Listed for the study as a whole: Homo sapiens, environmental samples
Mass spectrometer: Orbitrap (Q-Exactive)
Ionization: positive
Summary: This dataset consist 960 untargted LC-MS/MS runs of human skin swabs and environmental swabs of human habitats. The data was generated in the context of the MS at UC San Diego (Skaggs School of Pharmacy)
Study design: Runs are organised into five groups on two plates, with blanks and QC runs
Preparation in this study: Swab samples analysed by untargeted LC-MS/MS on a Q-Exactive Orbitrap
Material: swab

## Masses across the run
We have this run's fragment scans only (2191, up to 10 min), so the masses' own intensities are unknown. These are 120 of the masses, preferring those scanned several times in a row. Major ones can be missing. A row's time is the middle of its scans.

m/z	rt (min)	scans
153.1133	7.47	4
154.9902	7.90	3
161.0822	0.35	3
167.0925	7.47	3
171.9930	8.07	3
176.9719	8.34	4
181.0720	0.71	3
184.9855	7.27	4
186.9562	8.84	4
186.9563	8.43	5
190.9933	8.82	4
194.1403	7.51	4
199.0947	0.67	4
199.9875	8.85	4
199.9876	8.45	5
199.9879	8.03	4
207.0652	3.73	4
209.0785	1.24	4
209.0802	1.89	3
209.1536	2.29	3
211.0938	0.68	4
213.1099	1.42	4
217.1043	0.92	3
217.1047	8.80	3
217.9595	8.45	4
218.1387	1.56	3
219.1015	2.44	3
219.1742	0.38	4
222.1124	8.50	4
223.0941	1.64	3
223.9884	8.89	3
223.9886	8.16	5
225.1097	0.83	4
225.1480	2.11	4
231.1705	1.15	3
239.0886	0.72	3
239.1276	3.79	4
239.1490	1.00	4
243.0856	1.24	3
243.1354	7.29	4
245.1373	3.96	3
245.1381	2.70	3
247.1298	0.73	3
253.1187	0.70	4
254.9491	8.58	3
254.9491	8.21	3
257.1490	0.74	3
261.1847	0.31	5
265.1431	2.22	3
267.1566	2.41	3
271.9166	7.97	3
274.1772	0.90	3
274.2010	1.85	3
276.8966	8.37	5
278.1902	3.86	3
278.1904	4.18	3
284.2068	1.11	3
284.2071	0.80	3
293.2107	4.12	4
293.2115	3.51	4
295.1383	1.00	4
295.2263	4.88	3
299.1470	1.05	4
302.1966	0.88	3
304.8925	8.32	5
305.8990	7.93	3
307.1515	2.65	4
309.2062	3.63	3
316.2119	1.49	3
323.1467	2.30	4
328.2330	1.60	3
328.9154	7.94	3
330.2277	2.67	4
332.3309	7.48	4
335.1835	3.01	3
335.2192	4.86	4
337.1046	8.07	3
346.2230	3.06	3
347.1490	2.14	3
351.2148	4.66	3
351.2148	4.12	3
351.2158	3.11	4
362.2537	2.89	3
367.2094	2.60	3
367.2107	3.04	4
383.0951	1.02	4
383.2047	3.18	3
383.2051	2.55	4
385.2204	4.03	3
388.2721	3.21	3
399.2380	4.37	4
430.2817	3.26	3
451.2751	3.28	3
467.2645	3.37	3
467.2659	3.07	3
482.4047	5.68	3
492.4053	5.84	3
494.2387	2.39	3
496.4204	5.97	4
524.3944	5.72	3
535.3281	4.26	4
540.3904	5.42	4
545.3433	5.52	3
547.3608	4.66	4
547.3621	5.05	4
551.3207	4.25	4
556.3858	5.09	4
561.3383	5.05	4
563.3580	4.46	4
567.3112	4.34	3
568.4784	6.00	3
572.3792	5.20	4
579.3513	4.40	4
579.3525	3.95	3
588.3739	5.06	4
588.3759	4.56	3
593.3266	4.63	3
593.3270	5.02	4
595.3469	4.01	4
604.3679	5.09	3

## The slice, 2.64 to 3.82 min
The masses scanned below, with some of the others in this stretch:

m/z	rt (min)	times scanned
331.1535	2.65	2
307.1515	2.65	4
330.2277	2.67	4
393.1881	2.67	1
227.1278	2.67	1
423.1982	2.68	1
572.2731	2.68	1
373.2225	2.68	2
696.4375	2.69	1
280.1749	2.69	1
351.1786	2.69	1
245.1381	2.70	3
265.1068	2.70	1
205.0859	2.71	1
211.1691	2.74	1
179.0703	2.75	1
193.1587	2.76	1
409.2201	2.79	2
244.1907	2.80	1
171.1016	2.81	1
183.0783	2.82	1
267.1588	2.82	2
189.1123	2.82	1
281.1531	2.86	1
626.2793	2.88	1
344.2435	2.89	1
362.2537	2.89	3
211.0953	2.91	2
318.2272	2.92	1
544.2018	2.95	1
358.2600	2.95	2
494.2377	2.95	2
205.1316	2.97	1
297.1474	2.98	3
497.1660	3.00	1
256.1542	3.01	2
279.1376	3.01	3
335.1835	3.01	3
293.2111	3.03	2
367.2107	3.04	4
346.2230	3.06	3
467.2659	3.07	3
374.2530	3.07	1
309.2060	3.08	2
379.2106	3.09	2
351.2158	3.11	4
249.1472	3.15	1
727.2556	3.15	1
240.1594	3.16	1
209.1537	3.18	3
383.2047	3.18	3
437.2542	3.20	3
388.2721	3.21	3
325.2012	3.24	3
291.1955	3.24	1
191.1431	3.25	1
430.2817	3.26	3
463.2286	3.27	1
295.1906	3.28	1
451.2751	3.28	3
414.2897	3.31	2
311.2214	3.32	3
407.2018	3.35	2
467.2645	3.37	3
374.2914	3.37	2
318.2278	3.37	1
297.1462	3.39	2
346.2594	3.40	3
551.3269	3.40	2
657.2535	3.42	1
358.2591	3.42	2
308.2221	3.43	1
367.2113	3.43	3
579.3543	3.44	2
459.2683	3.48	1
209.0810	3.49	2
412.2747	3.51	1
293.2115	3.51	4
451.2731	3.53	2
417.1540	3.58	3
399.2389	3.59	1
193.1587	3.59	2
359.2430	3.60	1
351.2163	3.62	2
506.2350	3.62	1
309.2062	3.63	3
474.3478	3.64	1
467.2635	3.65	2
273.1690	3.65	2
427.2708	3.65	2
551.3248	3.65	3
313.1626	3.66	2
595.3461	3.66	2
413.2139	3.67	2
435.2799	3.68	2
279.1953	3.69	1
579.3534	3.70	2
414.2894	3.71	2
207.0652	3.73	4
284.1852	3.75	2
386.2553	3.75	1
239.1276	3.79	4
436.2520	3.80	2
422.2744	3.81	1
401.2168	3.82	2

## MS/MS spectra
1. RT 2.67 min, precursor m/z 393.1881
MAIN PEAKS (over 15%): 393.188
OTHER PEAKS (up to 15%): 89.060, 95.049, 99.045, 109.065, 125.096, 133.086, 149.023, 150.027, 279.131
Best ion formula, uncertain: C19H30NaO7+. This scan alone may not settle the call. Confidence 0.79.
Peak assignments: 89.060 = C4H9O2+; 95.049 = C6H7O+; 99.045 = C5H7O2+; 109.065 = C7H9O+; 133.086 = C6H13O3+; 149.023 = C8H5O3+; 393.188 = C19H30NaO7+ (precursor)

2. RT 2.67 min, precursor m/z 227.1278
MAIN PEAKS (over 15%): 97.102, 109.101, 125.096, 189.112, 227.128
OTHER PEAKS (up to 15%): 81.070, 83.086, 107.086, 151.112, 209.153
Ion formula C12H19O4+; adduct and structure open. May be an in-source fragment. Confidence 1.00.
Peak assignments: 81.070 = C6H9+; 83.086 = C6H11+; 97.102 = C7H13+; 107.086 = C8H11+; 109.101 = C8H13+; 151.112 = C10H15O+; 189.112 = C9H17O4+; 227.128 = C12H19O4+ (precursor)

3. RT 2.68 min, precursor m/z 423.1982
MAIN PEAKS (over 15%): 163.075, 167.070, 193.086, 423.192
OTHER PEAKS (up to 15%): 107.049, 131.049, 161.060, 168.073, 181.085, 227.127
Low-mass fragments fit 107.049 C7H7O+. Candidate ion formulas, none certain: C20H32NaO8+ 0.25.

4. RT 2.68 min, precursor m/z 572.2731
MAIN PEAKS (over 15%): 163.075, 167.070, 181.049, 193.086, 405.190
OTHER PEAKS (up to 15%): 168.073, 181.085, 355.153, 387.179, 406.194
[M+NH4]+ of C27H38O12; a weak lead is Ssioriside, COc1cc(CC(CO)C(COC2OCC(O)C(O)C2O)Cc2cc(OC)c(O)c(OC)c2)cc(OC)c1O or something close to it. Confidence 0.68. Class: Lignan glycosides.
Peak assignments: 163.075 = C10H11O2+; 167.070 = C9H11O3+; 181.049 = C9H9O4+; 181.085 = C10H13O3+; 193.086 = C11H13O3+; 405.190 = C22H29O7+

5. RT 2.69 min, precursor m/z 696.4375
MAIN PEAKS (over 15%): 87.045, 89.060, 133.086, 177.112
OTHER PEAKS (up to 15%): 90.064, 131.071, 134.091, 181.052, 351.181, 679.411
Likely HO-PEG15-OH, OCCOCCOCCOCCOCCOCCOCCOCCOCCOCCOCCOCCOCCOCCOCCO (C30H62O16, [M+NH4]+). Confidence 0.88. Class: Organooxygen compounds.
Peak assignments: 87.045 = C4H7O2+; 89.060 = C4H9O2+ from *CCOCCO; 133.086 = C6H13O3+ from *CCOCCOCCO; 177.112 = C8H17O4+ from *CCOCCOCCOCCO; 679.411 = C30H63O16+
Ranked candidates for C30H62O16 [M+NH4]+: HO-PEG15-OH, OCCOCCOCCOCCOCCOCCOCCOCCOCCOCCOCCOCCOCCOCCOCCO 88%; none of these 12%

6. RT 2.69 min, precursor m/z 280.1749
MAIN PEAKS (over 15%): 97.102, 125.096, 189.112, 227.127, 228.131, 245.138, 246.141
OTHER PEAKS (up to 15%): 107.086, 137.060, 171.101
Likely formula C12H22O6 ([M+NH4]+, ion C12H26NO6+). Confidence 0.98.
Peak assignments: 97.102 = C7H13+; 107.086 = C8H11+; 137.060 = C8H9O2+; 171.101 = C9H15O3+; 189.112 = C9H17O4+; 227.127 = C12H19O4+; 245.138 = C12H21O5+

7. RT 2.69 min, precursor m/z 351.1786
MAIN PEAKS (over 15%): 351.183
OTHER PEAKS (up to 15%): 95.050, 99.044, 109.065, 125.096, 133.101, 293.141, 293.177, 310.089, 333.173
Low-mass fragments fit 133.101 C10H13+, 109.065 C7H9O+, 99.044 C5H7O2+, 95.050 C6H7O+.

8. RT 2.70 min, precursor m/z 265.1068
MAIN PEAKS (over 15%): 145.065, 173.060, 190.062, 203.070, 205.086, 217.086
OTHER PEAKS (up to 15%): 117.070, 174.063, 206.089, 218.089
Ion formula C14H17O5+; adduct and structure open. Confidence 1.00.
Peak assignments: 117.070 = C9H9+; 145.065 = C10H9O+; 173.060 = C11H9O2+; 190.062 = C11H10O3+•; 203.070 = C12H11O3+; 205.086 = C12H13O3+; 217.086 = C13H13O3+

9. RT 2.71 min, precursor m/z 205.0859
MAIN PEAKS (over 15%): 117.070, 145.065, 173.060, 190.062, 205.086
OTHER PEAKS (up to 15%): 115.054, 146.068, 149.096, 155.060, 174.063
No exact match. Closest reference: Sinapyl alcohol, COc1cc(C=CCO)cc(OC)c1O ([M+H-H2O]+ 193.0859), shifted by +12.0000 (+C). Ion formula C12H13O3+. The link is tentative.
Peak assignments: 115.054 = C9H7+; 117.070 = C9H9+; 145.065 = C10H9O+; 173.060 = C11H9O2+; 190.062 = C11H10O3+•; 205.086 = C12H13O3+ (precursor)

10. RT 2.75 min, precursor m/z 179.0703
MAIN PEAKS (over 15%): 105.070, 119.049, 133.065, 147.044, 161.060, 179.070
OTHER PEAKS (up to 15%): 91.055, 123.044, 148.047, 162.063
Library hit: Coniferyl aldehyde; C10H10O3; [M+H]+; COc1cc(C=CC=O)ccc1O. Class: Phenols.
Peak assignments: 91.055 = C7H7+ benzyl/tropylium; 105.070 = C8H9+; 119.049 = C8H7O+; 123.044 = C7H7O2+ from *c1ccc(O)c(OC)c1; 133.065 = C9H9O+; 147.044 = C9H7O2+ coumaroyl acylium; 161.060 = C10H9O2+; 179.070 = C10H11O3+ (precursor)

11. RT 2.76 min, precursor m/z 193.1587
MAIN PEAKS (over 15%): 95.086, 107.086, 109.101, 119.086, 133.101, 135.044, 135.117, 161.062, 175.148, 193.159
Ion formula C13H21O+; adduct and structure open. Confidence 1.00.
Peak assignments: 95.086 = C7H11+; 107.086 = C8H11+; 109.101 = C8H13+; 119.086 = C9H11+; 133.101 = C10H13+; 135.117 = C10H15+; 175.148 = C13H19+; 193.159 = C13H21O+ (precursor)

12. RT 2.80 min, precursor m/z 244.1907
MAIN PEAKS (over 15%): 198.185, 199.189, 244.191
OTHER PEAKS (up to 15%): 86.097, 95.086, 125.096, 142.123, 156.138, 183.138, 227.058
Likely formula C13H25NO3 ([M+H]+, ion C13H26NO3+). Confidence 0.99. Class: Carboxylic acids and derivatives.
Peak assignments: 86.097 = C5H12N+; 142.123 = C8H16NO+; 198.185 = C12H24NO+; 244.191 = C13H26NO3+ (precursor)

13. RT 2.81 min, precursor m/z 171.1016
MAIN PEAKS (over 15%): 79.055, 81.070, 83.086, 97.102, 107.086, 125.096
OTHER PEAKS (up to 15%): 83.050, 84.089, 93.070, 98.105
Ion formula C9H15O3+; adduct and structure open. Confidence 1.00.
Peak assignments: 79.055 = C6H7+; 81.070 = C6H9+; 83.050 = C5H7O+; 83.086 = C6H11+; 93.070 = C7H9+; 97.102 = C7H13+; 107.086 = C8H11+

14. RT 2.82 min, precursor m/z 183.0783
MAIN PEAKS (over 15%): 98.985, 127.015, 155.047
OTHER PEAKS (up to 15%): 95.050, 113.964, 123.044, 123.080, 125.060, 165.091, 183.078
[M+H]+ of C6H15O4P: Triethyl phosphate, CCOP(=O)(OCC)OCC. Confidence 0.96. Class: Organic phosphoric acids and derivatives.
Peak assignments: 95.050 = C6H7O+; 98.985 = H4O4P+; 127.015 = C2H8O4P+; 155.047 = C4H12O4P+; 183.078 = C6H16O4P+ (precursor)
Ranked candidates for C6H15O4P [M+H]+: Triethyl phosphate, CCOP(=O)(OCC)OCC 96%; none of these 4%

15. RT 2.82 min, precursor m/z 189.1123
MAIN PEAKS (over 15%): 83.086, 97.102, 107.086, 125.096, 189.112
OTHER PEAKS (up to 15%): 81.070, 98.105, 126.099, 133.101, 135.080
Likely formula C9H16O4 ([M+H]+, ion C9H17O4+). Confidence 0.95. Class: Fatty Acyls.
Peak assignments: 81.070 = C6H9+; 83.086 = C6H11+; 97.102 = C7H13+; 107.086 = C8H11+; 135.080 = C9H11O+; 189.112 = C9H17O4+ (precursor)
Ranked candidates for C9H16O4 [M+H]+: Azelaic acid, O=C(O)CCCCCCCC(=O)O 50%; 3-ethylheptanedioic acid, CCC(CCCC(=O)O)CC(=O)O 3%; 3,4-dimethylheptanedioic acid, CC(CCC(=O)O)C(C)CC(=O)O 3%; none of these 44%

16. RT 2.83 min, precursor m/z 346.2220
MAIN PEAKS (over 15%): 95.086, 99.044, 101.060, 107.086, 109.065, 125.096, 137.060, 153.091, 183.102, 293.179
Ion formula C17H32NO6+; adduct and structure open. Confidence 0.94.
Peak assignments: 95.086 = C7H11+; 99.044 = C5H7O2+; 101.060 = C5H9O2+; 107.086 = C8H11+; 109.065 = C7H9O+; 137.060 = C8H9O2+; 153.091 = C9H13O2+; 183.102 = C10H15O3+

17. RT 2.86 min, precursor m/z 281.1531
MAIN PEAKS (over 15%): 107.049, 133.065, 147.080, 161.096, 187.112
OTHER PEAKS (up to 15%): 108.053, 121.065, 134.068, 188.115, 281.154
Ion formula C19H21O2+; adduct and structure open. Confidence 0.98.
Peak assignments: 107.049 = C7H7O+; 121.065 = C8H9O+; 133.065 = C9H9O+; 147.080 = C10H11O+; 161.096 = C11H13O+; 187.112 = C13H15O+; 281.154 = C19H21O2+ (precursor)

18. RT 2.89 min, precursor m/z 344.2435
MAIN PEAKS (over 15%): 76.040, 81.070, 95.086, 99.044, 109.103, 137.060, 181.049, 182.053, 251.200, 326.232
Best ion formula, uncertain: C18H34NO5+. Confidence 0.56.
Peak assignments: 76.040 = C2H6NO2+; 81.070 = C6H9+; 95.086 = C7H11+; 99.044 = C5H7O2+; 137.060 = C8H9O2+; 181.049 = C9H9O4+; 251.200 = C16H27O2+; 326.232 = C18H32NO4+
Ranked candidates for C18H33NO5 [M+H]+: O=C(O)CNC(=O)CCCCCCCCC(=O)CCCCCCO (in silico) 13%; none of these 87%

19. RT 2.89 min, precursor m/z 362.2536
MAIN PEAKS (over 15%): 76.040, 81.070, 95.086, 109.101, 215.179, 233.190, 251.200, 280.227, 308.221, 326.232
Likely formula C18H35NO6 ([M+H]+, ion C18H36NO6+). Confidence 0.99. Class: Carboxylic acids and derivatives.
Peak assignments: 76.040 = C2H6NO2+; 81.070 = C6H9+; 95.086 = C7H11+; 109.101 = C8H13+; 215.179 = C16H23+; 233.190 = C16H25O+; 251.200 = C16H27O2+; 280.227 = C17H30NO2+; 308.221 = C18H30NO3+; 326.232 = C18H32NO4+
Ranked candidates for C18H35NO6 [M+H]+: O=C(O)CNC(=O)CCCCCCCC(O)C(O)CCCCCCO (in silico) 16%; none of these 84%

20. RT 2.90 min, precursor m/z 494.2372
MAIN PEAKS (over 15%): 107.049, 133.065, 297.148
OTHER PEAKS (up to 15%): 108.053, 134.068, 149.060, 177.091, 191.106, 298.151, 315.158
[M+NH4]+, C25H32O9, O=C(CCc1ccc(O)cc1)CC(CCc1ccc(O)cc1)OC1OC(CO)C(O)C(O)C1O, 1,7-bis(4-hydroxyphenyl)-5-[(2R,3R,4S,5S,6R)-3,4,5-trihydroxy-6-(hydroxymethyl)oxan-2-yl]oxyheptan-3-one [level 2] No standard was run, so an isomer is possible. Belongs to Phenylpropanoids and polyketides > Diarylheptanoids.
Peak assignments: 107.049 = C7H7O+; 133.065 = C9H9O+; 149.060 = C9H9O2+; 177.091 = C11H13O2+; 191.106 = C12H15O2+; 297.148 = C19H21O3+; 315.158 = C19H23O4+

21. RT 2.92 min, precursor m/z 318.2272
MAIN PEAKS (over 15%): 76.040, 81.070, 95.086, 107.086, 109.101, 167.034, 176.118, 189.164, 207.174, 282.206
Likely formula C16H31NO5 ([M+H]+, ion C16H32NO5+). Confidence 0.96. Class: Carboxylic acids and derivatives.
Peak assignments: 76.040 = C2H6NO2+; 81.070 = C6H9+; 95.086 = C7H11+; 107.086 = C8H11+; 109.101 = C8H13+; 189.164 = C14H21+; 207.174 = C14H23O+; 282.206 = C16H28NO3+

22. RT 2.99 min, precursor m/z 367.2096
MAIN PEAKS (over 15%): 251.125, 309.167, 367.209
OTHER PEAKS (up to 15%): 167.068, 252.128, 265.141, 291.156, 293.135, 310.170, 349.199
Ion formula C18H32NaO6+; adduct and structure open. Another ion of the same compound would help confirm this. Confidence 0.98.
Peak assignments: 167.068 = C7H12NaO3+; 251.125 = C12H20NaO4+; 291.156 = C15H24NaO4+; 293.135 = C14H22NaO5+; 309.167 = C15H26NaO5+; 349.199 = C18H30NaO5+; 367.209 = C18H32NaO6+ (precursor)

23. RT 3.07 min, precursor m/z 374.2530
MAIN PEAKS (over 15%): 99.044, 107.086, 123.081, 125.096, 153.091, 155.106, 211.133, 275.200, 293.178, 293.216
Ion formula C19H36NO6+; adduct and structure open. Confidence 0.93.
Peak assignments: 99.044 = C5H7O2+; 107.086 = C8H11+; 153.091 = C9H13O2+; 155.106 = C9H15O2+; 211.133 = C12H19O3+; 275.200 = C18H27O2+

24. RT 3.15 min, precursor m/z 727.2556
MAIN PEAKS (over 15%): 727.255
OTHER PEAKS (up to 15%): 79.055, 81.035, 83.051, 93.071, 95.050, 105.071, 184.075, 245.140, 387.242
Unassigned.

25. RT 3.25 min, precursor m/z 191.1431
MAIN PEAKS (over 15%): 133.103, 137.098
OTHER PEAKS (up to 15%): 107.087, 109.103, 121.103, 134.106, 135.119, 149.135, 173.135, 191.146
Ion formula C13H19O+; adduct and structure open. This scan alone may not settle the call. Much of the strong signal is not assigned to this ion.

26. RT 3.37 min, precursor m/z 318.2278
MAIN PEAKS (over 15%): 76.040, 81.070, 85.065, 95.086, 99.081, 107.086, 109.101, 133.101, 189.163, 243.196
Likely formula C16H31NO5 ([M+H]+, ion C16H32NO5+). Confidence 0.93. Class: Carboxylic acids and derivatives.
Peak assignments: 76.040 = C2H6NO2+; 81.070 = C6H9+; 85.065 = C5H9O+; 95.086 = C7H11+; 99.081 = C6H11O+; 107.086 = C8H11+; 109.101 = C8H13+; 133.101 = C10H13+; 189.163 = C14H21+; 243.196 = C14H27O3+

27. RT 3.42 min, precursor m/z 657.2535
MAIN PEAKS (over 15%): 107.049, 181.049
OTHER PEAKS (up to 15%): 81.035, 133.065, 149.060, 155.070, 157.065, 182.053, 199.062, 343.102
Ion formula C34H41O13+; adduct and structure open. Confidence 0.99. Class: Tannins.
Peak assignments: 107.049 = C7H7O+; 133.065 = C9H9O+; 149.060 = C9H9O2+; 157.065 = C11H9O+; 181.049 = C9H9O4+

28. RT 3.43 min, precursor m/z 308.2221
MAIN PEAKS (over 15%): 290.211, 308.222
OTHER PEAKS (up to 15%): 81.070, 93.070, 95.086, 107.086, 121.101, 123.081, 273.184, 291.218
Ion formula C18H30NO3+; adduct and structure open. Confidence 1.00.
Peak assignments: 81.070 = C6H9+; 93.070 = C7H9+; 95.086 = C7H11+; 107.086 = C8H11+; 273.184 = C18H25O2+; 290.211 = C18H28NO2+; 291.218 = C18H29NO2+•; 308.222 = C18H30NO3+ (precursor)

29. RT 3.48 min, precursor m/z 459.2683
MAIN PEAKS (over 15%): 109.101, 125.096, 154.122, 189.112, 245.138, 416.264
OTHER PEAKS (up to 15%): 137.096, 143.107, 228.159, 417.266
Likely formula C22H38N2O8 ([M+H]+, ion C22H39N2O8+). Confidence 0.93.
Peak assignments: 109.101 = C8H13+; 137.096 = C9H13O+; 143.107 = C8H15O2+; 154.122 = C9H16NO+; 189.112 = C9H17O4+; 228.159 = C12H22NO3+; 245.138 = C12H21O5+; 416.264 = C21H38NO7+

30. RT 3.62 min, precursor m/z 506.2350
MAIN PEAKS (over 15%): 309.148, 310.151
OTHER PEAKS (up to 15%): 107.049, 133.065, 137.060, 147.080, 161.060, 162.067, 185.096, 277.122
Candidate ion formulas, none certain: C21H36N3O11+ 0.19.

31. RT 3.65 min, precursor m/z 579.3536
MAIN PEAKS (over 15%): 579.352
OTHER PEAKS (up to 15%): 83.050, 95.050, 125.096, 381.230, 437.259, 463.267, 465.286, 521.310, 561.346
Best ion formula, uncertain: C32H51O9+. This scan alone may not settle the call.

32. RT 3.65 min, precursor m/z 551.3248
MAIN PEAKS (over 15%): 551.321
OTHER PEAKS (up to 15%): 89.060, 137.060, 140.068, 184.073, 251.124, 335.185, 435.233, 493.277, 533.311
Low-mass fragments fit 89.060 C4H9O2+.

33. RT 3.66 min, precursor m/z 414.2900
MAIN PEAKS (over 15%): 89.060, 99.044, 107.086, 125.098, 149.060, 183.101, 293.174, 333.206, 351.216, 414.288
Low-mass fragments fit 107.086 C8H11+, 99.044 C5H7O2+, 89.060 C4H9O2+.

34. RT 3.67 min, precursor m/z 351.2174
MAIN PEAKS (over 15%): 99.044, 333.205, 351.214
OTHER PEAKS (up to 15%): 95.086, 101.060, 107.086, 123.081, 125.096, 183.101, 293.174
Candidate ion formulas, none certain: C20H31O5+ 0.83. If C20H31O5+: assigned ions: 333.205 C20H29O4+, 293.174 C17H25O4+, 183.101 C10H15O3+, 107.086 C8H11+, 101.060 C5H9O2+, 99.044 C5H7O2+, 95.086 C7H11+. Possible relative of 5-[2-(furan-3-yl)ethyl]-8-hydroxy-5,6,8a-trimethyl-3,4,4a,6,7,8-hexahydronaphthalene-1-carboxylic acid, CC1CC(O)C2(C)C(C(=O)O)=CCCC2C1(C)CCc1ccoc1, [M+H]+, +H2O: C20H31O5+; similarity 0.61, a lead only.

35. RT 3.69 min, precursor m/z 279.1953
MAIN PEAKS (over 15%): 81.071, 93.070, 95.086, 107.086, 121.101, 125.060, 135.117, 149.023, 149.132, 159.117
Ion formula C17H27O3+; adduct and structure open. Confidence 1.00.
Peak assignments: 81.071 = C6H9+; 93.070 = C7H9+; 95.086 = C7H11+; 107.086 = C8H11+; 125.060 = C7H9O2+; 135.117 = C10H15+; 149.132 = C11H17+; 159.117 = C12H15+

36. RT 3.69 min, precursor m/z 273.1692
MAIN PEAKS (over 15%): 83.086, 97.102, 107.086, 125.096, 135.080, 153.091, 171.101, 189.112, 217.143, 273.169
Likely formula C14H24O5 ([M+H]+, ion C14H25O5+). Confidence 0.85.
Peak assignments: 83.086 = C6H11+; 97.102 = C7H13+; 107.086 = C8H11+; 135.080 = C9H11O+; 153.091 = C9H13O2+; 171.101 = C9H15O3+; 189.112 = C9H17O4+; 217.143 = C11H21O4+; 273.169 = C14H25O5+ (precursor)

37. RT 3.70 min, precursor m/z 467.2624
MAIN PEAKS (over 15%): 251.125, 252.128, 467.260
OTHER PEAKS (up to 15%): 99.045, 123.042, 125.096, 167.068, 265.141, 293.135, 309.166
Best ion formula, uncertain: C25H39O8+. This scan alone may not settle the call. Much of the strong signal is not assigned to this ion.

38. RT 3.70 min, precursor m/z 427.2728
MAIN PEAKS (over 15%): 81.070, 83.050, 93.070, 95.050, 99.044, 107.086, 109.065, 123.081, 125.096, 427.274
Low-mass fragments fit 109.065 C7H9O+, 107.086 C8H11+, 99.044 C5H7O2+, 95.050 C6H7O+, 93.070 C7H9+, 83.050 C5H7O+, 81.070 C6H9+.

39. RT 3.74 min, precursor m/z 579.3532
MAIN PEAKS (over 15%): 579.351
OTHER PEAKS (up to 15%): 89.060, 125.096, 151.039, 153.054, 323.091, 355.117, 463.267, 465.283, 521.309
Best ion formula, uncertain: C32H51O9+. This scan alone may not settle the call.

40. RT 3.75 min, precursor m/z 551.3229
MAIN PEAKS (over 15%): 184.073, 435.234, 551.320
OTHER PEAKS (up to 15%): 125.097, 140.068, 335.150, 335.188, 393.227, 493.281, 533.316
Unassigned.

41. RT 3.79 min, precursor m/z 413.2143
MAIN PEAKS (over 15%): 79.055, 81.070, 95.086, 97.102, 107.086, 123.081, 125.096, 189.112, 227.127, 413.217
Best ion formula, uncertain: C19H34NaO8+. Another ion of the same compound would help confirm this. Confidence 0.67.
Peak assignments: 79.055 = C6H7+; 81.070 = C6H9+; 95.086 = C7H11+; 97.102 = C7H13+; 107.086 = C8H11+; 189.112 = C9H17O4+; 227.127 = C12H19O4+; 413.217 = C19H34NaO8+ (precursor)

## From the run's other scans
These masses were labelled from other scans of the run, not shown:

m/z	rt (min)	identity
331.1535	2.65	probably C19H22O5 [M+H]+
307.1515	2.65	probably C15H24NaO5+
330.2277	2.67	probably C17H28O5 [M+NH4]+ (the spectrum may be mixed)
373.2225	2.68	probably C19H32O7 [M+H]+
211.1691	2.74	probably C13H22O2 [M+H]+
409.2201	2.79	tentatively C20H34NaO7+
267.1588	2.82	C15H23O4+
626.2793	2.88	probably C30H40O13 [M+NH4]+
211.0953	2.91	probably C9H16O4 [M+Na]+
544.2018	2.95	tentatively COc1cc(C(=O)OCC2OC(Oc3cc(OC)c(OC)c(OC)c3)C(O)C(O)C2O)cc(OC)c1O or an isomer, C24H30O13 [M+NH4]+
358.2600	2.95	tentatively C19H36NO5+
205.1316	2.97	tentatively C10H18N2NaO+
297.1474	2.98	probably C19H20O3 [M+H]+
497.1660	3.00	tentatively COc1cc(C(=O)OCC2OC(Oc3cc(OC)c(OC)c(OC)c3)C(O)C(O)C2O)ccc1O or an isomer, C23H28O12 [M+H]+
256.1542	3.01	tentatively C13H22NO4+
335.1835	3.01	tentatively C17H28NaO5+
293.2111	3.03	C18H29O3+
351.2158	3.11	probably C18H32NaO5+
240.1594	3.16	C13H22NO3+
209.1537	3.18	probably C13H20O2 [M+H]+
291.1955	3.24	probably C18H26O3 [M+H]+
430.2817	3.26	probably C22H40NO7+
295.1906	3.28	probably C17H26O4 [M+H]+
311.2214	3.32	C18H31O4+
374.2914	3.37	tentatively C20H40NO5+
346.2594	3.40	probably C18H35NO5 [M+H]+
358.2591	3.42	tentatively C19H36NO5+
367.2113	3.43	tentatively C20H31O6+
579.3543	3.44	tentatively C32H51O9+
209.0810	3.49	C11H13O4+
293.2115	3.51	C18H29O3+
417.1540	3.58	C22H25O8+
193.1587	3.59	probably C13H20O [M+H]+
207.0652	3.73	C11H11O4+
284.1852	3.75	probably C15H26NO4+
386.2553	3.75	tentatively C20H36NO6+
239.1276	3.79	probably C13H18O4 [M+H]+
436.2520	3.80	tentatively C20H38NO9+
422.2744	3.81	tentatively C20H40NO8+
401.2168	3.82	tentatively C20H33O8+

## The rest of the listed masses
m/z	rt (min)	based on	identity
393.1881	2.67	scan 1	tentatively C19H30NaO7+
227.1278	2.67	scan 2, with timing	probably [M+H-2H2O]+ of the molecule that gives 280.1749 (C12H22O6)
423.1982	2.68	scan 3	unknown
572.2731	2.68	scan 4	tentatively Ssioriside or an isomer, C27H38O12 [M+NH4]+
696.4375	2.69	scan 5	likely HO-PEG15-OH, C30H62O16 [M+NH4]+, usually a lab contaminant
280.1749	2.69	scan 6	probably C12H22O6 [M+NH4]+
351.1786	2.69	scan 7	unknown
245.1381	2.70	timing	probably [M+H-H2O]+ of the molecule that gives 280.1749 (C12H22O6)
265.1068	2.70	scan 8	C14H17O5+
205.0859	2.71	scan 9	C12H13O3+
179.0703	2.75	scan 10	putatively Coniferyl aldehyde, C10H10O3 [M+H]+
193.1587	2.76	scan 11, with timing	probably [M+H-H2O]+ of the molecule that gives 211.1691 (C13H22O2)
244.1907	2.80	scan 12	probably C13H25NO3 [M+H]+
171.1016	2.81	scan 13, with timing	probably [M+H-H2O]+ of the molecule that gives 189.1123 (C9H16O4)
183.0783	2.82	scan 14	Triethyl phosphate, C6H15O4P [M+H]+, usually a lab contaminant
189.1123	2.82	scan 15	probably C9H16O4 [M+H]+
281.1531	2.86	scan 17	C19H21O2+
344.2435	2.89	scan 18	tentatively C18H34NO5+
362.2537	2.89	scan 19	probably C18H35NO6 [M+H]+
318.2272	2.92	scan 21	probably C16H31NO5 [M+H]+
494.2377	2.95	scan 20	putatively 1,7-bis(4-hydroxyphenyl)-5-[(2R,3R,4S,5S,6R)-3,4,5-trihydroxy-6-(hydroxymethyl)oxan-2-yl]oxyheptan-3-one or an isomer, C25H32O9 [M+NH4]+
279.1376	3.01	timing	probably [M+H-H2O]+ of the molecule that gives 297.1474 (C19H20O3)
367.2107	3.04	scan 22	probably C18H32NaO6+
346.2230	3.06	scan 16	C17H32NO6+
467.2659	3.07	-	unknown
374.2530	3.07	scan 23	C19H36NO6+
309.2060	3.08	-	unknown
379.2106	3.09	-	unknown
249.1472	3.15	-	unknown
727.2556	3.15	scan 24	unknown
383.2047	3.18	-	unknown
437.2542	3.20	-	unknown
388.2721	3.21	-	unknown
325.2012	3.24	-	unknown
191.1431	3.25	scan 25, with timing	probably [M+H-H2O]+ of the molecule that gives 209.1537 (C13H20O2)
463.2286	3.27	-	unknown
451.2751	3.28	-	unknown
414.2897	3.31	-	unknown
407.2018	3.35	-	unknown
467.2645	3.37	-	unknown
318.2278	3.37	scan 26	probably C16H31NO5 [M+H]+
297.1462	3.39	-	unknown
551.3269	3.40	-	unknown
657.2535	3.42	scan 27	C34H41O13+
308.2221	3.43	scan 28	C18H30NO3+
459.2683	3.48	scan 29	probably C22H38N2O8 [M+H]+
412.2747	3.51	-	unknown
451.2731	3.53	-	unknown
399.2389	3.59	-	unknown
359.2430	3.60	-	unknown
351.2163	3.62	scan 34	unknown
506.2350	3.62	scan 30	unknown
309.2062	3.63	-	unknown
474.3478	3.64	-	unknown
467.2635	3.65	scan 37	tentatively C25H39O8+ (the spectrum may be mixed)
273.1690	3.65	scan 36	probably C14H24O5 [M+H]+
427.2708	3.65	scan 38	unknown
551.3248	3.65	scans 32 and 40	unknown
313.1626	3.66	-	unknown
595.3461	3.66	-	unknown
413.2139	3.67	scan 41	tentatively C19H34NaO8+
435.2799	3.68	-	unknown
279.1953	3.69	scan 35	C17H27O3+
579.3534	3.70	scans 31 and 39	tentatively C32H51O9+
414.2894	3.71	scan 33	unknown

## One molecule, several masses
- At 2.69 min, 3 masses probably come from one molecule, C12H22O6: 280.1749 [M+NH4]+, 245.1381 [M+H-H2O]+ and 227.1278 [M+H-2H2O]+.
- At 2.74 min, 2 masses probably come from one molecule, C13H22O2: 211.1691 [M+H]+ and 193.1587 [M+H-H2O]+.
- At 2.82 min, 2 masses probably come from one molecule, C9H16O4: 189.1123 [M+H]+ and 171.1016 [M+H-H2O]+.
- At 2.98 min, 2 masses probably come from one molecule, C19H20O3: 297.1474 [M+H]+ and 279.1376 [M+H-H2O]+.
- At 3.18 min, 2 masses probably come from one molecule, C13H20O2: 209.1537 [M+H]+ and 191.1431 [M+H-H2O]+.